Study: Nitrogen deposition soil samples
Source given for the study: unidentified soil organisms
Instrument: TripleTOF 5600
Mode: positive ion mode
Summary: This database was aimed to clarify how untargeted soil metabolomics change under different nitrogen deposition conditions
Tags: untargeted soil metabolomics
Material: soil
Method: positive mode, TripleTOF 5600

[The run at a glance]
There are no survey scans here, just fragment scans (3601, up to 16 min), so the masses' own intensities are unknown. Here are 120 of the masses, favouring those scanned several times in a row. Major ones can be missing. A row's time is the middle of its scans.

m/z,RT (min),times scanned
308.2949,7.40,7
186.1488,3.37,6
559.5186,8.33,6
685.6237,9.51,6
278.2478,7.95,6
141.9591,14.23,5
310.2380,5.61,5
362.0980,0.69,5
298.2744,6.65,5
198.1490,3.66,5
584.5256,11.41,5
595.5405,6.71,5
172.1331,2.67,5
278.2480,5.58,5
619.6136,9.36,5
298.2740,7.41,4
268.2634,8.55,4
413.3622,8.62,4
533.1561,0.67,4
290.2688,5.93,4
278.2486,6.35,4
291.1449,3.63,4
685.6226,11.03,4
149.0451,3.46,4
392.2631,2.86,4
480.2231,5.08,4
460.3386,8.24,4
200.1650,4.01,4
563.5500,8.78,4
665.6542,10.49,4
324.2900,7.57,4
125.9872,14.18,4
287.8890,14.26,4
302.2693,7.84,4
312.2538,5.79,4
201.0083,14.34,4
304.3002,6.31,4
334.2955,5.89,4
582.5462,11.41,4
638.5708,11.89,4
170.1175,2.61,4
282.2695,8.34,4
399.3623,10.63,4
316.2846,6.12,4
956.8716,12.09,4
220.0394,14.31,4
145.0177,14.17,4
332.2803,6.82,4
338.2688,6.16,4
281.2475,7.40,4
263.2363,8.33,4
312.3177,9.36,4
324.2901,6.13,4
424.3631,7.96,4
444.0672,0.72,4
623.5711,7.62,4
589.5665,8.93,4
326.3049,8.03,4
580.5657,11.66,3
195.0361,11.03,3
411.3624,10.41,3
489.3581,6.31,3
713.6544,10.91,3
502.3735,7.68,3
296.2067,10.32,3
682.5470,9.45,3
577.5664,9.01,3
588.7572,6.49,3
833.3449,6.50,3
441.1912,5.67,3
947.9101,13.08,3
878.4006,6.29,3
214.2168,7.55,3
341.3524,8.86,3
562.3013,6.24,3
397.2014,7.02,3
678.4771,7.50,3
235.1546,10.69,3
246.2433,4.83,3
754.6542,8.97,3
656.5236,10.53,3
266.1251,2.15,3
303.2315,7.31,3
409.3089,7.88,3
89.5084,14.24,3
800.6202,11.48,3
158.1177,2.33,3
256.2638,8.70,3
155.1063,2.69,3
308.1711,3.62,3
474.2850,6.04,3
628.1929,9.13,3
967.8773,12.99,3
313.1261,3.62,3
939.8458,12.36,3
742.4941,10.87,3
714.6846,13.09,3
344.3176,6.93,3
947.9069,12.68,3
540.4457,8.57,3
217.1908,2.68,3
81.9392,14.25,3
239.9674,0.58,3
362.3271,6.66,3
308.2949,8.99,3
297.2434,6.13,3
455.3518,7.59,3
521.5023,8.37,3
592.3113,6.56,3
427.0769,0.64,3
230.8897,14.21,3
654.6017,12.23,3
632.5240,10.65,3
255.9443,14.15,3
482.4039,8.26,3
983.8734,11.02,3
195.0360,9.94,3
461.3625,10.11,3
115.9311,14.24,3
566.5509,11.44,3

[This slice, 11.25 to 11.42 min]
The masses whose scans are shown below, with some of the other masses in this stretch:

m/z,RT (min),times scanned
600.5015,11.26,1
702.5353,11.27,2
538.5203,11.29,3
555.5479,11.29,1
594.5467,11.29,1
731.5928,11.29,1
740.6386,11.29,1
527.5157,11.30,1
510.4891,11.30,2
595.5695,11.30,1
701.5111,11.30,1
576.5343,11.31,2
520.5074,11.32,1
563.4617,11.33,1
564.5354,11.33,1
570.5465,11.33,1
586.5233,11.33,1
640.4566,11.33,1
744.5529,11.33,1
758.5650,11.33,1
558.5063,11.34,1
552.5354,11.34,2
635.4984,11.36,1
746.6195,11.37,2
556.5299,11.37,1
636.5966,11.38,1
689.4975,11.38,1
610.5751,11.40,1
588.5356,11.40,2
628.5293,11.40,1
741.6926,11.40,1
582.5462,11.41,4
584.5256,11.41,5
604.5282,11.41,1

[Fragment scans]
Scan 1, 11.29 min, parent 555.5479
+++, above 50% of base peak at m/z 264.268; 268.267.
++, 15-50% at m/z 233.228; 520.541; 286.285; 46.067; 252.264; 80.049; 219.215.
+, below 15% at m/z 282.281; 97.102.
A weak lead: Cer 34:1;O2, C34H67NO3, [M+NH4]+. This ion alone may not settle the call.
Peaks: 282.281: C18H36NO+; 264.268: C18H34N+; 233.228: C17H29+; 97.102: C7H13+; 80.049: C5H6N+

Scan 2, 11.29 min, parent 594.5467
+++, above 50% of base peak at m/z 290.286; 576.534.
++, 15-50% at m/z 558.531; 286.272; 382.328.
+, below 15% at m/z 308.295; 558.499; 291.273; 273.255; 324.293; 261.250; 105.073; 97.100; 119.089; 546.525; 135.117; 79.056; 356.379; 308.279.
Likely the lipid Cer 37:2;O3 (C37H71NO4, [M+H]+).
Peaks: 576.534: C37H70NO3+; 558.531: C37H68NO2+; 546.525: C36H68NO2+; 324.293: C20H38NO2+; 308.295: C20H38NO+; 290.286: C20H36N+; 286.272: C17H36NO2+; 135.117: C10H15+

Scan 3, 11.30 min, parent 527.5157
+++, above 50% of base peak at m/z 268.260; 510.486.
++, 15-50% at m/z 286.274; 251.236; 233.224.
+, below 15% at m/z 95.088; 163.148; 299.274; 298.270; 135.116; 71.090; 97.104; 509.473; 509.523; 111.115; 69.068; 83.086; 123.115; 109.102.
Best ion formula, uncertain: C32H67N2O3+. This scan alone may not settle the call.
Peaks: 510.486: C32H64NO3+; 286.274: C17H36NO2+; 251.236: C17H31O+; 233.224: C12H29N2O2+; 163.148: C12H19+; 135.116: C10H15+; 109.102: C8H13+; 83.086: C6H11+

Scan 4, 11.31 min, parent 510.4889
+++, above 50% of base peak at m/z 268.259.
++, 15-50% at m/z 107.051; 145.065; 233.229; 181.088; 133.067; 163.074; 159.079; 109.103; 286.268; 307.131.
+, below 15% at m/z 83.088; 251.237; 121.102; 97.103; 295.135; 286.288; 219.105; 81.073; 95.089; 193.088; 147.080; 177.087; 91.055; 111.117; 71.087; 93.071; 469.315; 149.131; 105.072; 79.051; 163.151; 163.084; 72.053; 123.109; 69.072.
Best ion formula, uncertain: C32H64NO3+. This ion alone may not settle the call.

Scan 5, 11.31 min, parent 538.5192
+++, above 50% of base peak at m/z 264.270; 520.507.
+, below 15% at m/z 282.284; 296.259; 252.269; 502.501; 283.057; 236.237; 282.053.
Appears at about the same time as scan 1, and together they fit one molecule, C34H67NO3, as [M+NH4]+ there and [M+H]+ here. [M+H]+ of Cer 18:1;O2/16:0, C34H67NO3; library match, given at the level the spectrum supports. (ceramide).
Peaks: 520.507: C34H66NO2+; 502.501: C34H64NO+; 264.270: C18H34N+; 252.269: C17H34N+

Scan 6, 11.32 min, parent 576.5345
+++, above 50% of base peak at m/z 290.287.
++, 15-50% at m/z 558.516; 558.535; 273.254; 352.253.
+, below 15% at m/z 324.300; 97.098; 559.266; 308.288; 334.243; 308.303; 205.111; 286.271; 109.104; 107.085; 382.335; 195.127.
Appears at about the same time as scan 2, and together they fit one molecule, C37H71NO4, as [M+H]+ there and [M+H-H2O]+ here. The ion is then C37H70NO3+.

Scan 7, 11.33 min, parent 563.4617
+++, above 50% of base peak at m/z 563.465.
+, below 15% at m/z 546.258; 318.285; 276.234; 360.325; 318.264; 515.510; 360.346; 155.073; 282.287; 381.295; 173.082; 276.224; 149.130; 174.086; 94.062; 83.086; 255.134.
The ion is C33H64NaO5+. This ion alone may not settle the call.

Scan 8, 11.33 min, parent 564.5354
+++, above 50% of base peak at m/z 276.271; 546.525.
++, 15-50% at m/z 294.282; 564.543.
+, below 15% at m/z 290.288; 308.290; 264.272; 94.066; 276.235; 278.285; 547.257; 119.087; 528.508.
The ion is C36H70NO3+. Class: Sphingolipids.
Peaks: 564.543: C36H70NO3+ precursor; 546.525: C36H68NO2+; 294.282: C19H36NO+; 278.285: C19H36N+; 276.271: C19H34N+; 276.235: C18H30NO+; 264.272: C18H34N+; 119.087: C9H11+; 94.066: C6H8N+

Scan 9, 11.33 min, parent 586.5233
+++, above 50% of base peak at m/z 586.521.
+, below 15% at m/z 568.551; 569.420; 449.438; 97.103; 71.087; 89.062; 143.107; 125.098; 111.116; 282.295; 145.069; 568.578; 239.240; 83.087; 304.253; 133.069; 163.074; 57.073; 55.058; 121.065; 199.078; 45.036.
Best ion formula, uncertain: C35H70NO5+. The selected precursor is its M+2 isotope peak.

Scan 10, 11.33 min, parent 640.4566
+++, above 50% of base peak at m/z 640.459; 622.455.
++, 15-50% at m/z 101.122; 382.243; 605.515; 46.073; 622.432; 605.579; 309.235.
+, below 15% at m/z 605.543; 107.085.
Best ion formula, uncertain: C34H67NNaO6S+. This ion alone may not settle the call.

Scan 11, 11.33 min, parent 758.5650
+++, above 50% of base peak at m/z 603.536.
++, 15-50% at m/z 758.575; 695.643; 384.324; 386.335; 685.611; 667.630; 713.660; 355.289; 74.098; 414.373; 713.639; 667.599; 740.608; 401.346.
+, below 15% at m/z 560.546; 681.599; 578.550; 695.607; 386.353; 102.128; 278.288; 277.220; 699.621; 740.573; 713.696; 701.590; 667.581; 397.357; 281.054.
Best ion formula, uncertain: C42H81NO8P+. This scan alone may not settle the call.
Peaks: 758.575: C42H81NO8P+ precursor; 667.581: C41H80O4P+; 603.536: C39H71O4+; 414.373: C28H48NO+; 401.346: C27H45O2+; 277.220: C18H29O2+

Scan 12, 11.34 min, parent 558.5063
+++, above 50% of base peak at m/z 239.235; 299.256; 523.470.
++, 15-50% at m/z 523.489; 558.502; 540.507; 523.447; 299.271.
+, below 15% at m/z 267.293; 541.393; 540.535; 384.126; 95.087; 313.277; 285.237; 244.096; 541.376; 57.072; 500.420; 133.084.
DG 15:0_15:0, C33H64O5, [M+NH4]+; diacylglycerol by its class-specific fragments.
Peaks: 523.470: C33H63O4+; 313.277: C19H37O3+; 95.087: C7H11+

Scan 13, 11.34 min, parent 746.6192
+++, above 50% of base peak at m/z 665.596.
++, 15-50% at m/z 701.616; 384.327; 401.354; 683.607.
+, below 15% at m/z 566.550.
Candidate ion formulas, none certain: C41H85N3O6P+, score 0.11.

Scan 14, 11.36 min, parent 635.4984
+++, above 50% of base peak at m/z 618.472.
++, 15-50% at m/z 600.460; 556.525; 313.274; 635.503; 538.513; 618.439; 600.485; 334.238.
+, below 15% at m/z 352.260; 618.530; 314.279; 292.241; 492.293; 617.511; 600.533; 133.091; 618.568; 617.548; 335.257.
Best ion formula, uncertain: C34H71N2O6S+. This ion alone may not settle the call.
Peaks: 635.503: C34H71N2O6S+ precursor; 618.472: C34H68NO6S+; 334.238: C20H32NO3+; 313.274: C19H37O3+

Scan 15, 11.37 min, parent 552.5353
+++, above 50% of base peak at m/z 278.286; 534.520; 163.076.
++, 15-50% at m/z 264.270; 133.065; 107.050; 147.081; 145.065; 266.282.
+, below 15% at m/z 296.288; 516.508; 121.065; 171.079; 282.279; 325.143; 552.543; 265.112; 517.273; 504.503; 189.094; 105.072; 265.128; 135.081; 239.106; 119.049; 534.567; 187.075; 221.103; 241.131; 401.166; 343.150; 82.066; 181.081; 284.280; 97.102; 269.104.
Fragments are those of a ceramide. Mass fits Cer 35:1;O2, C35H69NO3, as [M+H]+.
Peaks: 552.543: C35H70NO3+ precursor; 282.279: C18H36NO+; 278.286: C19H36N+; 264.270: C18H34N+; 147.081: C10H11O+; 135.081: C9H11O+; 133.065: C9H9O+; 121.065: C8H9O+; 119.049: C8H7O+; 107.050: C7H7O+; 97.102: C7H13+; 82.066: C5H8N+

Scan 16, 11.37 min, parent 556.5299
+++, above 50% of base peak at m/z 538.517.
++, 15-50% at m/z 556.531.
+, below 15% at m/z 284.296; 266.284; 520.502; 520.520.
The ion is C34H70NO4+. Class: Sphingolipids.
Peaks: 556.531: C34H70NO4+ precursor; 538.517: C34H68NO3+; 284.296: C18H38NO+; 266.284: C18H36N+

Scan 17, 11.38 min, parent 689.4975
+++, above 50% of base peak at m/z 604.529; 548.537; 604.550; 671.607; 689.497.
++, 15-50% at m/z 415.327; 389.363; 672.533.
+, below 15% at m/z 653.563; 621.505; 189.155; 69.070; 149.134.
By mass alone: 149.134 C11H17+, 69.070 C5H9+.

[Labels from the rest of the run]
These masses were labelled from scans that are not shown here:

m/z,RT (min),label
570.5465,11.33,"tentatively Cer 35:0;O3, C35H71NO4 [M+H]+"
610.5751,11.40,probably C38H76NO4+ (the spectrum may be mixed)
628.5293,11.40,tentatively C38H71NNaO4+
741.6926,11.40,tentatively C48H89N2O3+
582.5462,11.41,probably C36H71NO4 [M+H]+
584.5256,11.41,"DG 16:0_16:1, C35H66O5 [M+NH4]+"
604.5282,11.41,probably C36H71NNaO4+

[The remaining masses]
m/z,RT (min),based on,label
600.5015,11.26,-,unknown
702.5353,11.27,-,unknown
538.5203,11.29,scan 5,"putatively Cer 18:1;O2/16:0, C34H67NO3 [M+H]+"
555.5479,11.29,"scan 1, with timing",probably [M+NH4]+ of the molecule that gives 538.5203 (putatively Cer 18:1;O2/16:0)
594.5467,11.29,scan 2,"likely Cer 37:2;O3, C37H71NO4 [M+H]+"
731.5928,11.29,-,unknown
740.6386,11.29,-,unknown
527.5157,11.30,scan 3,tentatively C32H67N2O3+
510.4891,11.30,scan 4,tentatively C32H64NO3+
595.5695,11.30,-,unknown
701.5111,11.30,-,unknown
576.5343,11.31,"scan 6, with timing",probably [M+H-H2O]+ of the molecule that gives 594.5467 (likely Cer 37:2;O3)
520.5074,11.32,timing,probably [M+H-H2O]+ of the molecule that gives 538.5203 (putatively Cer 18:1;O2/16:0)
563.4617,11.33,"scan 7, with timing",probably [M+Na]+ of the molecule that gives 558.5063 (DG 15:0_15:0)
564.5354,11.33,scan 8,C36H70NO3+
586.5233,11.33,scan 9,perhaps an isotope peak of C35H70NO5+
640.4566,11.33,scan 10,tentatively C34H67NNaO6S+
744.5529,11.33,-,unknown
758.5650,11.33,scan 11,tentatively C42H81NO8P+
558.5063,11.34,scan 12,"DG 15:0_15:0, C33H64O5 [M+NH4]+"
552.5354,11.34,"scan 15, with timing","Cer 35:1;O2, C35H69NO3 [M+H]+, though it may just be [M+H-H2O]+ of the molecule that gives 570.5465 (tentatively Cer 35:0;O3)"
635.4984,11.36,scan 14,tentatively C34H71N2O6S+
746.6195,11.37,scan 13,unknown
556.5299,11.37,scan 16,C34H70NO4+
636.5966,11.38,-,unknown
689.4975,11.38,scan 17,unknown
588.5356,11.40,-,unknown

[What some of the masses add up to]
- At 11.29 min, 3 masses probably come from one molecule, putatively Cer 18:1;O2/16:0 (C34H67NO3): 538.5203 [M+H]+, 555.5479 [M+NH4]+ and 520.5074 [M+H-H2O]+.
- At 11.29 min, 2 masses probably come from one molecule, likely Cer 37:2;O3 (C37H71NO4): 594.5467 [M+H]+ and 576.5343 [M+H-H2O]+.
- At 11.34 min, 2 masses probably come from one molecule, DG 15:0_15:0 (C33H64O5): 558.5063 [M+NH4]+ and 563.4617 [M+Na]+.